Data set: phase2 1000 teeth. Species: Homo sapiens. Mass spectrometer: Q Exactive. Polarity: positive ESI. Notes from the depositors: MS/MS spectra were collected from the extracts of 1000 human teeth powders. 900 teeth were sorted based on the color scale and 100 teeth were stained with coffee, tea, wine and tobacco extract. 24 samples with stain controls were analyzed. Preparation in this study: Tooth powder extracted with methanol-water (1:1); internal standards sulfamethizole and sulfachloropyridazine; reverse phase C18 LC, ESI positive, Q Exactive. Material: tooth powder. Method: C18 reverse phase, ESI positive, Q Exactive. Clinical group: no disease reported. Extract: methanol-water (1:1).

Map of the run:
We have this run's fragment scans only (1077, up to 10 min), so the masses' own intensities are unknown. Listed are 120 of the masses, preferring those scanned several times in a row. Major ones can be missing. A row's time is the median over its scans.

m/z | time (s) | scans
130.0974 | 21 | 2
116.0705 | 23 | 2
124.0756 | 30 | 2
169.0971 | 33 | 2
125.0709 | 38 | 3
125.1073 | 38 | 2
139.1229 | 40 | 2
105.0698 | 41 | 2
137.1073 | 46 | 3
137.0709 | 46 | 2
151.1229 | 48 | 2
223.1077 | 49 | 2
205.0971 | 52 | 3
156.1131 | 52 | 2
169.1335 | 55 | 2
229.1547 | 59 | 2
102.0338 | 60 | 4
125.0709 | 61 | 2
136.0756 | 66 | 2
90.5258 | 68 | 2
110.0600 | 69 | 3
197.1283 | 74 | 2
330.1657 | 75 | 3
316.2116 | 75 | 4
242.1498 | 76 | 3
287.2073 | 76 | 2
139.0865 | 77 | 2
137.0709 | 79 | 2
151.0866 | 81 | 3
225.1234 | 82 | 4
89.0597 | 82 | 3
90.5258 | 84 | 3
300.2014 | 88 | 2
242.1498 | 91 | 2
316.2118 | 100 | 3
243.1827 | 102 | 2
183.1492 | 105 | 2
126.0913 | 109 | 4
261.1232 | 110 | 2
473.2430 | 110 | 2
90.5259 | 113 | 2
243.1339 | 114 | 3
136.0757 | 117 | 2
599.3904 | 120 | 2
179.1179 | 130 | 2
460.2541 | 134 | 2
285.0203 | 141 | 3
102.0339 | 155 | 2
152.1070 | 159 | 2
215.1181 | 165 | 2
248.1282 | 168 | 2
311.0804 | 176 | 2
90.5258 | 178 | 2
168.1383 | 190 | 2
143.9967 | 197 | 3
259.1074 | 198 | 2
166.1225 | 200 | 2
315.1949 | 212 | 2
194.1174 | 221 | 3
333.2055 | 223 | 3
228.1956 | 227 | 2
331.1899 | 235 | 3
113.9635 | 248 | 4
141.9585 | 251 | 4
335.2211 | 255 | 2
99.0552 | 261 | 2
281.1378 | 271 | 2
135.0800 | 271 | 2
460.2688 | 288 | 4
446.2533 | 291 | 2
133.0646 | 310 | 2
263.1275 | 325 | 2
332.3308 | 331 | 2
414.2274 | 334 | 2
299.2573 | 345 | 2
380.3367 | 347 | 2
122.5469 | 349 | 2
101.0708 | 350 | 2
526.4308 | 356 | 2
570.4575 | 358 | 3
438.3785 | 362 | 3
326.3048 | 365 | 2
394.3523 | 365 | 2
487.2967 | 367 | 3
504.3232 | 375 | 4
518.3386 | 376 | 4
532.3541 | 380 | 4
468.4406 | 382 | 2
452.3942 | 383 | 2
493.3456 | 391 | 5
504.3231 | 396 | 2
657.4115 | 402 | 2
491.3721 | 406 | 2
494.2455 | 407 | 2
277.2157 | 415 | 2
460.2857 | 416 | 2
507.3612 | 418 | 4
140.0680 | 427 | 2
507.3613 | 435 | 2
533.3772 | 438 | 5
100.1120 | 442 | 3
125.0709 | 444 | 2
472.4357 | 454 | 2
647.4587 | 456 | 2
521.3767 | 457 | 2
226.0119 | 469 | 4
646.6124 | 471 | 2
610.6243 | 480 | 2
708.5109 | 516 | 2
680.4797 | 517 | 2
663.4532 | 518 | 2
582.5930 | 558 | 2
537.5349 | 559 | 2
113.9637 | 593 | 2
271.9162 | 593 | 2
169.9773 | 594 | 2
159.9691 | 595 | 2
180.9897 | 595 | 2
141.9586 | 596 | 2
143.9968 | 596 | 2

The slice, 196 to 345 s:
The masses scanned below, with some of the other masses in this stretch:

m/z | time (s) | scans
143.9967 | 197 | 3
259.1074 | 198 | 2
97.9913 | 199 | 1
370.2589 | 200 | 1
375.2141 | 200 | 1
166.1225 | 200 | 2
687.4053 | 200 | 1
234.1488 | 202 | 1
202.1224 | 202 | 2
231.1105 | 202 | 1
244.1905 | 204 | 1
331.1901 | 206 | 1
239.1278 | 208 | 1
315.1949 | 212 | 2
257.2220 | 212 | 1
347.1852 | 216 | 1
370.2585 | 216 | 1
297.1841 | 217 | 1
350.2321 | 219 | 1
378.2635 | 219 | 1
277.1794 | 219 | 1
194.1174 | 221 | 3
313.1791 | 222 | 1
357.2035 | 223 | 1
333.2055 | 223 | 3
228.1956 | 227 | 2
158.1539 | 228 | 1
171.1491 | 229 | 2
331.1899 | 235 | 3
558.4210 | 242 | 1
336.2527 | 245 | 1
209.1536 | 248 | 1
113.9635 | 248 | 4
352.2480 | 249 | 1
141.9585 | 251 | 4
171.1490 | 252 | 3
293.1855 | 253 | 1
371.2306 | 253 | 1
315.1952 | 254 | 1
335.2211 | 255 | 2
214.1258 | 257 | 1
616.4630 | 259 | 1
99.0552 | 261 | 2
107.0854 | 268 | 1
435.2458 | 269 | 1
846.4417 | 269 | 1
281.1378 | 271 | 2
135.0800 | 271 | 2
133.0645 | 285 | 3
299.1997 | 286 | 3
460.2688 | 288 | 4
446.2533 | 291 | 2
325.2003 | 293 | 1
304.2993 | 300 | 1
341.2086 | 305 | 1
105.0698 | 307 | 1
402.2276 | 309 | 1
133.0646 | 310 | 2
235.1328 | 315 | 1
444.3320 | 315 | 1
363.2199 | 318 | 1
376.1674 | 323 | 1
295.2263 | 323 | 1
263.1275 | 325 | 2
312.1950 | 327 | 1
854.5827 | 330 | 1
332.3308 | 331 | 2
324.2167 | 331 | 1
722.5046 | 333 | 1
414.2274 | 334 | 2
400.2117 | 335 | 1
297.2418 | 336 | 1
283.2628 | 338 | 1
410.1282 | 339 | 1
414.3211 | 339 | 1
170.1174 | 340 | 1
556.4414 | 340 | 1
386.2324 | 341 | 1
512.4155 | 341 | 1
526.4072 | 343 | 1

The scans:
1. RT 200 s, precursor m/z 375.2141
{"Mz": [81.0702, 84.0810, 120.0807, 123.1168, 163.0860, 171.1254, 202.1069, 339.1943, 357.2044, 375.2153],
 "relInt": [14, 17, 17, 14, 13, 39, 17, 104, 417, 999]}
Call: Composition C20H32NaO5+; not identified further.
Assigned peaks:
375.2153 = C20H32NaO5+ (precursor)
357.2044 = C20H30NaO4+ (loss of H2O)
Structure candidates for C20H32O5 [M+Na]+, most likely first:
15% PGI2, CCCCCC(O)C=CC1C(O)CC2OC(=CCCCC(=O)O)CC21
10% PGD2 (LMFA03010004), CCCCCC(O)C=CC1C(=O)CC(O)C1CC=CCCCC(=O)O
75% other

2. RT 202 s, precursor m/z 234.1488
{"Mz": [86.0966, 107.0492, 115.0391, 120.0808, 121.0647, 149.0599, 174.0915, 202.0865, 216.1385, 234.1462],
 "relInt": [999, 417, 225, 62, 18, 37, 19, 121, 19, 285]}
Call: Composition C14H20NO2+; not identified further.
Assigned peaks:
234.1462 = C14H20NO2+ (precursor)
120.0808 = C8H10N+
107.0492 = C7H7O+
86.0966 = C5H12N+

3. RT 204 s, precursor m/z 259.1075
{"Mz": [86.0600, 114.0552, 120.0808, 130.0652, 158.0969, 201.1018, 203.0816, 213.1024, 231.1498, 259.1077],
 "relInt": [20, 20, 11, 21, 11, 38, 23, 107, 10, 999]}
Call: Composition C14H15N2O3+; not identified further.
Assigned peaks:
259.1077 = C14H15N2O3+ (precursor)
213.1024 = C13H13N2O+ (loss of CH2O2)
203.0816 = C11H11N2O2+ (loss of C3H4O)
201.1018 = C12H13N2O+ (loss of C2H2O2)
158.0969 = C11H12N+
130.0652 = C9H8N+
120.0808 = C8H10N+
114.0552 = C5H8NO2+
86.0600 = C4H8NO+

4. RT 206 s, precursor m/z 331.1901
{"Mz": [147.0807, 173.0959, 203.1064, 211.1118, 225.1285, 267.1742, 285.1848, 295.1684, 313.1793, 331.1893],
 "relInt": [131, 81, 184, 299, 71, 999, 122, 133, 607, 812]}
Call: Level 3: related to the [M+H-H2O]+ ion of 9-hydroxy-7-(2-hydroxypropan-2-yl)-1,4a-dimethyl-2,3,4,9,10,10a-hexahydrophenanthrene-1-carboxylic acid, CC(C)(O)c1ccc2c(c1)C(O)CC1C(C)(C(=O)O)CCCC21C, with +O (+15.9949 Da). That gives C20H27O4+. The link is tentative.
Assigned peaks:
331.1893 = C20H27O4+ (precursor)
313.1793 = C20H25O3+ (loss of H2O)
295.1684 = C20H23O2+ (loss of 2 H2O)
285.1848 = C19H25O2+ (loss of CH2O2)
267.1742 = C19H23O+ (loss of CH2O2 + H2O)
225.1285 = C16H17O+
211.1118 = C15H15O+
173.0959 = C12H13O+
147.0807 = C10H11O+

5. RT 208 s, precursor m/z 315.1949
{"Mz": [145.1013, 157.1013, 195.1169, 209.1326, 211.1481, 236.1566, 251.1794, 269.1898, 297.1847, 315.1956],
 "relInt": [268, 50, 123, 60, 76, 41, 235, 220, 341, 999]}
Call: Composition C20H27O3+; not identified further.
Assigned peaks:
315.1956 = C20H27O3+ (precursor)
297.1847 = C20H25O2+ (loss of H2O)
269.1898 = C19H25O+ (loss of CH2O2)
251.1794 = C19H23+ (loss of CH2O2 + H2O)
236.1566 = C18H20+•
211.1481 = C16H19+
209.1326 = C16H17+
195.1169 = C15H15+
157.1013 = C12H13+
145.1013 = C11H13+

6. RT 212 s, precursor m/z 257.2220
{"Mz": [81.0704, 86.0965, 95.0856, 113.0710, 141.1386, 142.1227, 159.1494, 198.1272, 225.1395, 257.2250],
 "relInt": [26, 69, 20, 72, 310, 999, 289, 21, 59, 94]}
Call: Ion C14H29N2O2+, likely [M+H]+ of C14H28N2O2; structure open. Class: Fatty Acyls.
Assigned peaks:
257.2250 = C14H29N2O2+ (precursor)
159.1494 = C8H19N2O+ (loss of C6H10O)
142.1227 = C8H16NO+
141.1386 = C8H17N2+
113.0710 = C5H9N2O+
86.0965 = C5H12N+
Structure candidates for C14H28N2O2 [M+H]+, most likely first:
36% N-[2-(hexanoylamino)ethyl]hexanamide, CCCCCC(=O)NCCNC(=O)CCCCC
6% 2-ethyl-N-[2-(2-ethylbutanoylamino)ethyl]butanamide, CCC(CC)C(=O)NCCNC(=O)C(CC)CC
58% other

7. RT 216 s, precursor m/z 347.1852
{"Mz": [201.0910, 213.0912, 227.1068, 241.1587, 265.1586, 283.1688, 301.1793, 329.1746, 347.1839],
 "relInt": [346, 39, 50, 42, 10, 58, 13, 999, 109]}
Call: Ion C20H27O5+, likely [M+H]+ of C20H26O5; structure open.
Assigned peaks:
347.1839 = C20H27O5+ (precursor)
329.1746 = C20H25O4+ (loss of H2O)
283.1688 = C19H23O2+ (loss of CH2O2 + H2O)
241.1587 = C17H21O+
227.1068 = C15H15O2+
201.0910 = C13H13O2+
Structure candidates for C20H26O5 [M+H]+, most likely first:
44% CC(O)(CO)c1ccc2c(c1)C(=O)CC1C(C)(C(=O)O)CCCC21C
56% other

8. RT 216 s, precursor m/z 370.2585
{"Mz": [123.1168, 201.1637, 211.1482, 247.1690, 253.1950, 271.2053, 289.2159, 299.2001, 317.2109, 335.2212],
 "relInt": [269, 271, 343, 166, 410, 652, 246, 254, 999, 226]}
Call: Ion C20H36NO5+, likely [M+NH4]+ of C20H32O5; structure open.
Assigned peaks:
335.2212 = C20H31O4+ (loss of H2O + NH3)
317.2109 = C20H29O3+ (loss of 2 H2O + NH3)
299.2001 = C20H27O2+
289.2159 = C19H29O2+
271.2053 = C19H27O+
253.1950 = C19H25+
201.1637 = C15H21+
123.1168 = C9H15+

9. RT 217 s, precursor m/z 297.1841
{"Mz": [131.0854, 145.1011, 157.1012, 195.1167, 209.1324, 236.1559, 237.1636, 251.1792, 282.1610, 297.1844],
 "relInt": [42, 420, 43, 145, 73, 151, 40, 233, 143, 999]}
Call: Composition C20H25O2+; not identified further. Class: Prenol lipids.
Assigned peaks:
297.1844 = C20H25O2+ (precursor)
282.1610 = C19H22O2+•
251.1792 = C19H23+ (loss of CH2O2)
237.1636 = C18H21+ (loss of C2H4O2)
236.1559 = C18H20+•
209.1324 = C16H17+ (loss of C4H8O2)
195.1167 = C15H15+
157.1012 = C12H13+
145.1011 = C11H13+
131.0854 = C10H11+

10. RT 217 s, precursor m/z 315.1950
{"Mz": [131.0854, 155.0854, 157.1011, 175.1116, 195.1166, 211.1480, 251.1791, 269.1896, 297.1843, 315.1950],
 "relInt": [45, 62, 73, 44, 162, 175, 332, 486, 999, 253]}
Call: Composition C20H27O3+; not identified further.
Assigned peaks:
315.1950 = C20H27O3+ (precursor)
297.1843 = C20H25O2+ (loss of H2O)
269.1896 = C19H25O+ (loss of CH2O2)
251.1791 = C19H23+ (loss of CH2O2 + H2O)
211.1480 = C16H19+
195.1166 = C15H15+
175.1116 = C12H15O+
157.1011 = C12H13+
155.0854 = C12H11+
131.0854 = C10H11+

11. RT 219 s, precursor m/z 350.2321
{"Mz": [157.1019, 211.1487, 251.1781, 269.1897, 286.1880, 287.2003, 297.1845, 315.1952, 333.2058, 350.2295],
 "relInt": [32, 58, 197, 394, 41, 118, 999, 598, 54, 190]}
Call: Composition C20H32NO4+; not identified further.
Assigned peaks:
350.2295 = C20H32NO4+ (precursor)
333.2058 = C20H29O4+ (loss of NH3)
315.1952 = C20H27O3+ (loss of H2O + NH3)
297.1845 = C20H25O2+ (loss of 2 H2O + NH3)
287.2003 = C19H27O2+ (loss of CH5NO2)
269.1897 = C19H25O+

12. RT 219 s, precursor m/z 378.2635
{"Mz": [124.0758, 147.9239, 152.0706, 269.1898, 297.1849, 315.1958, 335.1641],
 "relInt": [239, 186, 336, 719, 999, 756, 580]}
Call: Composition C22H36NO4+; not identified further.
Assigned peaks:
315.1958 = C20H27O3+
297.1849 = C20H25O2+
269.1898 = C19H25O+
152.0706 = C8H10NO2+

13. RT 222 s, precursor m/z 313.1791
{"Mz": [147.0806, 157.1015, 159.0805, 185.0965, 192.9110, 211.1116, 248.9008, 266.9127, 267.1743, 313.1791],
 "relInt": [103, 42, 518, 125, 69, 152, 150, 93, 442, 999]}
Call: Ion formula probably C20H25O3+.
Assigned peaks:
313.1791 = C20H25O3+ (precursor)
267.1743 = C19H23O+ (loss of CH2O2)
211.1116 = C15H15O+
185.0965 = C13H13O+
159.0805 = C11H11O+
157.1015 = C12H13+
147.0806 = C10H11O+

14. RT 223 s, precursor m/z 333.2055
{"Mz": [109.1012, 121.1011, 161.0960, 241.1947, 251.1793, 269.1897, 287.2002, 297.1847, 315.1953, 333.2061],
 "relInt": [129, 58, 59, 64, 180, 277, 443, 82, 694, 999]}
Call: Ion C20H29O4+, likely [M+H]+ of C20H28O4; structure open.
Assigned peaks:
333.2061 = C20H29O4+ (precursor)
315.1953 = C20H27O3+ (loss of H2O)
297.1847 = C20H25O2+ (loss of 2 H2O)
287.2002 = C19H27O2+ (loss of CH2O2)
269.1897 = C19H25O+ (loss of CH2O2 + H2O)
251.1793 = C19H23+
241.1947 = C18H25+ (loss of C2H4O4)
161.0960 = C11H13O+
121.1011 = C9H13+
109.1012 = C8H13+

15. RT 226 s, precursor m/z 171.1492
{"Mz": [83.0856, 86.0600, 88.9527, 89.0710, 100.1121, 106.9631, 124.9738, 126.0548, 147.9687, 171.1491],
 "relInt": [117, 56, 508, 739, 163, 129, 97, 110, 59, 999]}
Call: Ion C9H19N2O+, likely [M+H]+ of C9H18N2O; structure open.
Assigned peaks:
171.1491 = C9H19N2O+ (precursor)
100.1121 = C6H14N+ (loss of C3H5NO)
89.0710 = C3H9N2O+ (loss of C6H10)
86.0600 = C4H8NO+ (loss of C5H11N)
83.0856 = C6H11+ (loss of C3H8N2O)
Structure candidates for C9H18N2O [M+H]+, most likely first:
14% 2-amino-N-cyclohexylpropanamide, CC(N)C(=O)NC1CCCCC1
6% 1-Cyclohexyl-3-ethylurea, CCNC(=O)NC1CCCCC1
80% other

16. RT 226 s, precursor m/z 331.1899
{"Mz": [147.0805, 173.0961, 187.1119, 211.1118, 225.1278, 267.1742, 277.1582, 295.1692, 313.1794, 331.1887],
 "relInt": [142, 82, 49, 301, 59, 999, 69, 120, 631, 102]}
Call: Composition C20H27O4+; not identified further.
Assigned peaks:
331.1887 = C20H27O4+ (precursor)
313.1794 = C20H25O3+ (loss of H2O)
295.1692 = C20H23O2+ (loss of 2 H2O)
277.1582 = C20H21O+ (loss of 3 H2O)
267.1742 = C19H23O+ (loss of CH2O2 + H2O)
225.1278 = C16H17O+
211.1118 = C15H15O+
187.1119 = C13H15O+
173.0961 = C12H13O+
147.0805 = C10H11O+

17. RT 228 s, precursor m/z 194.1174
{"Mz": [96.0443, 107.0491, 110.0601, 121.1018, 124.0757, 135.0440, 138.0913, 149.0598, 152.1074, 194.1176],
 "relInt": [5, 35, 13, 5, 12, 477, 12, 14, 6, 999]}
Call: Composition C11H16NO2+; not identified further.
Assigned peaks:
194.1176 = C11H16NO2+ (precursor)
135.0440 = C8H7O2+ (loss of C3H9N)
107.0491 = C7H7O+ (loss of C4H9NO)

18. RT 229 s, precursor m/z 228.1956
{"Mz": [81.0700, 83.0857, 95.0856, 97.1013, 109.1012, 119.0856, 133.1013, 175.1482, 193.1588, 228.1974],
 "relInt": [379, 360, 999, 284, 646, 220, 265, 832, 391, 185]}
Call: Composition C13H26NO2+; not identified further.
Assigned peaks:
228.1974 = C13H26NO2+ (precursor)
193.1588 = C13H21O+ (loss of H2O + NH3)
175.1482 = C13H19+ (loss of 2 H2O + NH3)
133.1013 = C10H13+
119.0856 = C9H11+
109.1012 = C8H13+
97.1013 = C7H13+
95.0856 = C7H11+
83.0857 = C6H11+
81.0700 = C6H9+

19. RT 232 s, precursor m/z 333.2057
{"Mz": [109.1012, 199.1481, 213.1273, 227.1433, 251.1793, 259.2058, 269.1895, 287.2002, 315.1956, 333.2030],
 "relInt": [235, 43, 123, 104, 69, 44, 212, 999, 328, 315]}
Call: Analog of Steviol (C=C1CC23CCC4C(C)(C(=O)O)CCCC4(C)C2CCC1(O)C3); mass difference +13.9793, +O -H2. Formula C20H28O4, [M+H]+. The formula is firmer than the structure.
Assigned peaks:
333.2030 = C20H29O4+ (precursor)
315.1956 = C20H27O3+ (loss of H2O)
287.2002 = C19H27O2+ (loss of CH2O2)
269.1895 = C19H25O+ (loss of CH2O2 + H2O)
259.2058 = C18H27O+ (loss of C2H2O3)
227.1433 = C16H19O+
213.1273 = C15H17O+
199.1481 = C15H19+
109.1012 = C8H13+

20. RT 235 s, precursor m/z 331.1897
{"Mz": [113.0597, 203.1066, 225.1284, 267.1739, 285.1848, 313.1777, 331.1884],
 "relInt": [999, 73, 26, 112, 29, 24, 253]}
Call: Ion C20H27O4+, likely [M+H]+ of C20H26O4; structure open.
Assigned peaks:
331.1884 = C20H27O4+ (precursor)
267.1739 = C19H23O+ (loss of CH2O2 + H2O)
203.1066 = C13H15O2+
113.0597 = C6H9O2+

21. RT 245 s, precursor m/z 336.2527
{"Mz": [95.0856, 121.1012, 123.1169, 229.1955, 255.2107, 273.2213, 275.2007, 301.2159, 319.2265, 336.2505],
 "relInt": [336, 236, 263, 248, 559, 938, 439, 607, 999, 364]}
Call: Composition C20H34NO3+; not identified further.
Assigned peaks:
336.2505 = C20H34NO3+ (precursor)
319.2265 = C20H31O3+ (loss of NH3)
301.2159 = C20H29O2+ (loss of H2O + NH3)
275.2007 = C18H27O2+ (loss of C2H7NO)
273.2213 = C19H29O+ (loss of CH5NO2)
255.2107 = C19H27+
229.1955 = C17H25+
123.1169 = C9H15+
121.1012 = C9H13+
95.0856 = C7H11+

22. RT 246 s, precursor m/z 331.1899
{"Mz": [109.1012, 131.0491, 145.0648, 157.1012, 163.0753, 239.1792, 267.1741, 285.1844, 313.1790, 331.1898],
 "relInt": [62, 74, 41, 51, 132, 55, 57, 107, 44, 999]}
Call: Composition C20H27O4+; not identified further.
Assigned peaks:
331.1898 = C20H27O4+ (precursor)
313.1790 = C20H25O3+ (loss of H2O)
285.1844 = C19H25O2+ (loss of CH2O2)
267.1741 = C19H23O+ (loss of CH2O2 + H2O)
239.1792 = C18H23+ (loss of C2H4O4)
163.0753 = C10H11O2+
157.1012 = C12H13+
145.0648 = C10H9O+
131.0491 = C9H7O+
109.1012 = C8H13+

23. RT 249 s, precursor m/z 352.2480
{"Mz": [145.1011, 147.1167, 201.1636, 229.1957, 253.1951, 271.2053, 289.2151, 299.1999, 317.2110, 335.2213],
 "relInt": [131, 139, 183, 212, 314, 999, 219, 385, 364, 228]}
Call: Ion C20H34NO4+, likely [M+NH4]+ of C20H30O4; structure open.
Assigned peaks:
335.2213 = C20H31O4+ (loss of NH3)
317.2110 = C20H29O3+ (loss of H2O + NH3)
299.1999 = C20H27O2+ (loss of 2 H2O + NH3)
289.2151 = C19H29O2+ (loss of CH5NO2)
271.2053 = C19H27O+
253.1951 = C19H25+
229.1957 = C17H25+
201.1636 = C15H21+
147.1167 = C11H15+
145.1011 = C11H13+
Structure candidates for C20H30O4 [M+NH4]+, most likely first:
6% CC12CCC3(C1)C(=O)CC1C(C)(C(=O)O)CCCC1(C)C3C(O)C2
5% CC12CCOC1C1C(=O)CC3C(C)(C(=O)O)CCCC3(C)C1CC2
89% other

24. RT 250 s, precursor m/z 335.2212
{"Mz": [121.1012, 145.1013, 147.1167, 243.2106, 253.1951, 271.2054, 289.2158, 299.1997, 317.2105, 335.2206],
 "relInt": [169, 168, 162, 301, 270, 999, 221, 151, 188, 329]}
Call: Composition C20H31O4+; not identified further.
Assigned peaks:
335.2206 = C20H31O4+ (precursor)
317.2105 = C20H29O3+ (loss of H2O)
299.1997 = C20H27O2+ (loss of 2 H2O)
289.2158 = C19H29O2+ (loss of CH2O2)
271.2054 = C19H27O+ (loss of CH2O2 + H2O)
253.1951 = C19H25+
243.2106 = C18H27+ (loss of C2H4O4)
147.1167 = C11H15+
145.1013 = C11H13+
121.1012 = C9H13+

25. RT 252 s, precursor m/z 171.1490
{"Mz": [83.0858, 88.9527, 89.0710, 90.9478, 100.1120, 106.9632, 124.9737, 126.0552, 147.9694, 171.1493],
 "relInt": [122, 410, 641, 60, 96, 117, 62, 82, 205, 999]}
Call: Ion C9H19N2O+, likely [M+H]+ of C9H18N2O; structure open.
Assigned peaks:
171.1493 = C9H19N2O+ (precursor)
100.1120 = C6H14N+ (loss of C3H5NO)
89.0710 = C3H9N2O+ (loss of C6H10)
83.0858 = C6H11+ (loss of C3H8N2O)
Structure candidates for C9H18N2O [M+H]+, most likely first:
14% 2-amino-N-cyclohexylpropanamide, CC(N)C(=O)NC1CCCCC1
6% 1-Cyclohexyl-3-ethylurea, CCNC(=O)NC1CCCCC1
80% other

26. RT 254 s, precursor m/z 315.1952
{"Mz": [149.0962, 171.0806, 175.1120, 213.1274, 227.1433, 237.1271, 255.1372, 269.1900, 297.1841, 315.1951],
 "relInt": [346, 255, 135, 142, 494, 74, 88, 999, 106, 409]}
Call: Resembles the [M+H-H2O]+ spectrum of 9-hydroxy-1,4a-dimethyl-7-propan-2-yl-2,3,4,9,10,10a-hexahydrophenanthrene-1-carboxylic acid (CC(C)c1ccc2c(c1)C(O)CC1C(C)(C(=O)O)CCCC21C, m/z 299.2006); the precursor differs by +O. That gives C20H27O3+. Most simply an extra oxygen (hydroxylated or oxidized form), position undetermined. The link is tentative.
Assigned peaks:
315.1951 = C20H27O3+ (precursor)
297.1841 = C20H25O2+ (loss of H2O)
269.1900 = C19H25O+ (loss of CH2O2)
255.1372 = C17H19O2+ (loss of C3H8O)
237.1271 = C17H17O+
227.1433 = C16H19O+ (loss of C4H8O2)
213.1274 = C15H17O+
175.1120 = C12H15O+
171.0806 = C12H11O+
149.0962 = C10H13O+

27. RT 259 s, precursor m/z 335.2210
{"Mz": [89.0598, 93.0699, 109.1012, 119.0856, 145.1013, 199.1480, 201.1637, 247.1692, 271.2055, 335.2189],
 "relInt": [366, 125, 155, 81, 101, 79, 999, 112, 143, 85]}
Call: Composition C20H31O4+; not identified further.
Assigned peaks:
335.2189 = C20H31O4+ (precursor)
271.2055 = C19H27O+ (loss of CH2O2 + H2O)
247.1692 = C16H23O2+ (loss of C4H8O2)
201.1637 = C15H21+
199.1480 = C15H19+
145.1013 = C11H13+
119.0856 = C9H11+
109.1012 = C8H13+
93.0699 = C7H9+

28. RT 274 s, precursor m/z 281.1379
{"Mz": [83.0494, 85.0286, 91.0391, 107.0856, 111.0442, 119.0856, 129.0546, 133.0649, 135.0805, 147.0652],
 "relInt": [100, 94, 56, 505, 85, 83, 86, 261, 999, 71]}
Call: Composition C15H21O5+; not identified further.
Assigned peaks:
147.0652 = C6H11O4+
135.0805 = C9H11O+
133.0649 = C9H9O+
129.0546 = C6H9O3+
119.0856 = C9H11+
111.0442 = C6H7O2+
107.0856 = C8H11+
91.0391 = C3H7O3+
85.0286 = C4H5O2+
83.0494 = C5H7O+

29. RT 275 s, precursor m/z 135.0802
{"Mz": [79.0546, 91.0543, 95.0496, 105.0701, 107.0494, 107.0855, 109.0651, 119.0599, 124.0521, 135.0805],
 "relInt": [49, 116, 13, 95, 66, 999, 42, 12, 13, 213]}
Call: Composition C9H11O+; not identified further.
Assigned peaks:
135.0805 = C9H11O+ (precursor)
109.0651 = C7H9O+ (loss of C2H2)
107.0855 = C8H11+ (loss of CO)
107.0494 = C7H7O+ (loss of C2H4)
105.0701 = C8H9+ (loss of CH2O)
91.0543 = C7H7+ (loss of C2H4O)
79.0546 = C6H7+ (loss of C3H4O)

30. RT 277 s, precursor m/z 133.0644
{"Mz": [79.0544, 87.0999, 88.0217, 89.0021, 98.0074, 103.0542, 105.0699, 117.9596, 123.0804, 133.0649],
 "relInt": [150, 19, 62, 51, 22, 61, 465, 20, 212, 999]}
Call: Composition C9H9O+; not identified further. Class: Benzene and substituted derivatives.
Assigned peaks:
133.0649 = C9H9O+ (precursor)
105.0699 = C8H9+ (loss of CO)
103.0542 = C8H7+ (loss of CH2O)
79.0544 = C6H7+ (loss of C3H2O)

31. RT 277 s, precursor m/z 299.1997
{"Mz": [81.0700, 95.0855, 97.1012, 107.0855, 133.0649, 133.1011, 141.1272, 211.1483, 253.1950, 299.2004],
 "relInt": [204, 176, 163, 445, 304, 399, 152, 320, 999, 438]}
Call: Composition C20H27O2+; not identified further.
Assigned peaks:
299.2004 = C20H27O2+ (precursor)
253.1950 = C19H25+ (loss of CH2O2)
211.1483 = C16H19+ (loss of C4H8O2)
141.1272 = C9H17O+
133.1011 = C10H13+
133.0649 = C9H9O+
107.0855 = C8H11+
97.1012 = C7H13+
95.0855 = C7H11+
81.0700 = C6H9+

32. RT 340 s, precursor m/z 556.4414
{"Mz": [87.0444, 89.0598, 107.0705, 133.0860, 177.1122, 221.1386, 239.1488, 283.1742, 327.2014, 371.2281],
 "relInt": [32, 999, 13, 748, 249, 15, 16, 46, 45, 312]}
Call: Likely Octaethylene glycol monododecyl ether, CCCCCCCCCCCCOCCOCCOCCOCCOCCOCCOCCOCCO or a close isomer (C28H58O9, [M+NH4]+).
Assigned peaks:
371.2281 = C16H35O9+
327.2014 = C14H31O8+
283.1742 = C12H27O7+
177.1122 = C8H17O4+
133.0860 = C6H13O3+
89.0598 = C4H9O2+

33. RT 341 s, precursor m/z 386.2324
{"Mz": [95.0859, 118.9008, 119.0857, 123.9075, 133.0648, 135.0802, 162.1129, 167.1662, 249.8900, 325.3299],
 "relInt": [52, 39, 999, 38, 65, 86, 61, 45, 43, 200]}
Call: Ion formula probably C23H32NO4+.
Assigned peaks:
162.1129 = C7H16NO3+
135.0802 = C9H11O+
133.0648 = C9H9O+
119.0857 = C9H11+
95.0859 = C7H11+

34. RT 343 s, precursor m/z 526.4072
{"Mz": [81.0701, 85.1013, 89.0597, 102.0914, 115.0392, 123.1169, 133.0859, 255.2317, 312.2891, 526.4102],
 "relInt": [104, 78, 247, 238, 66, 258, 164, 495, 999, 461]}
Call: Small ions: 133.0859 C6H13O3+, 123.1169 C9H15+, 115.0392 C5H7O3+, 102.0914 C5H12NO+, 89.0597 C4H9O2+, 85.1013 C6H13+, 81.0701 C6H9+. Candidate ion formulas, none certain: C30H56NO6+, score 0.29.

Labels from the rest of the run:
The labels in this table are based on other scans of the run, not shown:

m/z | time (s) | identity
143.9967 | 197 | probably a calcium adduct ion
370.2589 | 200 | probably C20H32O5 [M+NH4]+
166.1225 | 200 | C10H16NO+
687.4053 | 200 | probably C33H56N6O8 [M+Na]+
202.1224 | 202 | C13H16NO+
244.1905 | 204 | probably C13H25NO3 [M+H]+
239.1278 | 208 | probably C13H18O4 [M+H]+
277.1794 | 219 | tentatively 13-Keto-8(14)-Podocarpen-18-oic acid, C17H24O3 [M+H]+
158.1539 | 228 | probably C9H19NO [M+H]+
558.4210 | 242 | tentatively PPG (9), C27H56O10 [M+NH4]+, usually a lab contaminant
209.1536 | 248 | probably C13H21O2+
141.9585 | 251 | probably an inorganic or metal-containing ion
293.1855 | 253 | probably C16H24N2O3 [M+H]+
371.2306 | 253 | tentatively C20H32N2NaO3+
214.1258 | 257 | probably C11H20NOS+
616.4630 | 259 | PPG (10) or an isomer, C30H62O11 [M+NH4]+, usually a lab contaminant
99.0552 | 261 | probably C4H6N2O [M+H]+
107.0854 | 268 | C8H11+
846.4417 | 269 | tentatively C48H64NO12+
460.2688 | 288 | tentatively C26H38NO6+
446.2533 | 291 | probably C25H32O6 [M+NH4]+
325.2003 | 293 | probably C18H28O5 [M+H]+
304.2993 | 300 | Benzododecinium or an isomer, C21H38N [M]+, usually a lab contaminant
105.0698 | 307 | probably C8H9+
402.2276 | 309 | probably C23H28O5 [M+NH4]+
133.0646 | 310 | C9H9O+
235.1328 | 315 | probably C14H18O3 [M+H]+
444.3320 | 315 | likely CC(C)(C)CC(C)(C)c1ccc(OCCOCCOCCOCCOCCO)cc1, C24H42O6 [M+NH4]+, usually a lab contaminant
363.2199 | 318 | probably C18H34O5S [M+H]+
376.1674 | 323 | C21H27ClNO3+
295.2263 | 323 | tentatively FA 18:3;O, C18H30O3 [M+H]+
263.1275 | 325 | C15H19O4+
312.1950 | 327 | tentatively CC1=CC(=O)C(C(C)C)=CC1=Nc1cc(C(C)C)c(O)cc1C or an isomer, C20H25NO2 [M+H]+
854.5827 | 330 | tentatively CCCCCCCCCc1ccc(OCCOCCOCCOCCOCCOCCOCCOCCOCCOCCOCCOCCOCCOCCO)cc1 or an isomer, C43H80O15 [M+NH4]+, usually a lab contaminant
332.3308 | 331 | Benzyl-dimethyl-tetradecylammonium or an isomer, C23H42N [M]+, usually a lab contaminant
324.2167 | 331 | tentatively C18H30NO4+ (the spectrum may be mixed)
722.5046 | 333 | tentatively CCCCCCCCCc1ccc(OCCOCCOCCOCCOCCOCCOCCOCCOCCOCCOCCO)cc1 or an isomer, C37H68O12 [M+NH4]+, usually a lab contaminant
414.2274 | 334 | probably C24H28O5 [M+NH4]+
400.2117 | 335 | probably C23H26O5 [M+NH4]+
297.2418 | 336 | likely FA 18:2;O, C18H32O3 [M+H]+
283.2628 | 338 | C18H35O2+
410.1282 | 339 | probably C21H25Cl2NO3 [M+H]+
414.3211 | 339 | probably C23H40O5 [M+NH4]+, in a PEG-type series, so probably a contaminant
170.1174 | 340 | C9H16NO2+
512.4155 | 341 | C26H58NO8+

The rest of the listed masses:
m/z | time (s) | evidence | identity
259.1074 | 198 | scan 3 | C14H15N2O3+
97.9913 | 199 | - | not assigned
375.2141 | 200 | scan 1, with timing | probably [M+Na]+ of the molecule that gives 370.2589 (C20H32O5)
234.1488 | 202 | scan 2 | C14H20NO2+
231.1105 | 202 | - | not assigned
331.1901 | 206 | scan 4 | C20H27O4+
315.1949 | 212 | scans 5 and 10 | C20H27O3+
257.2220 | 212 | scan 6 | probably C14H28N2O2 [M+H]+
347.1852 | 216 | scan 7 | probably C20H26O5 [M+H]+
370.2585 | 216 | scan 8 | probably C20H32O5 [M+NH4]+
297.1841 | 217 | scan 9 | C20H25O2+
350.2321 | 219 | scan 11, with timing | probably [M+NH4]+ of the molecule that gives 333.2055 (C20H28O4)
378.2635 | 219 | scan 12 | C22H36NO4+
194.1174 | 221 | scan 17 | C11H16NO2+
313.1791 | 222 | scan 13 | tentatively C20H25O3+
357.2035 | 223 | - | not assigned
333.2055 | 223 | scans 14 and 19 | probably C20H28O4 [M+H]+
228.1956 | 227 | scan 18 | C13H26NO2+
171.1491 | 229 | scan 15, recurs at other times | probably C9H18N2O [M+H]+ (perhaps background, or a peak's tail)
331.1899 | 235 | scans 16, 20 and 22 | probably C20H26O4 [M+H]+
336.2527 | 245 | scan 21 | C20H34NO3+
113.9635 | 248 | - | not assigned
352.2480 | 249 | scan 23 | probably C20H30O4 [M+NH4]+
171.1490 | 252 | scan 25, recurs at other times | probably C9H18N2O [M+H]+ (perhaps background, or a peak's tail)
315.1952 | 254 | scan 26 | C20H27O3+
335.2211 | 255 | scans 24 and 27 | C20H31O4+
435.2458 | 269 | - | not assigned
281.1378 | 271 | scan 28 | C15H21O5+
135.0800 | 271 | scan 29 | C9H11O+
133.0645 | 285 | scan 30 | C9H9O+
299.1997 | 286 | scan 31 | C20H27O2+
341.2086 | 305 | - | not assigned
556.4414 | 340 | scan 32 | likely Octaethylene glycol monododecyl ether or an isomer, C28H58O9 [M+NH4]+, usually a lab contaminant
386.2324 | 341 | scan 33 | tentatively C23H32NO4+
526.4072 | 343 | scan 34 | not assigned

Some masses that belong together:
- At 200 s, 2 masses probably come from one molecule, C20H32O5: 370.2589 [M+NH4]+ and 375.2141 [M+Na]+.
- At 223 s, 2 masses probably come from one molecule, C20H28O4: 333.2055 [M+H]+ and 350.2321 [M+NH4]+.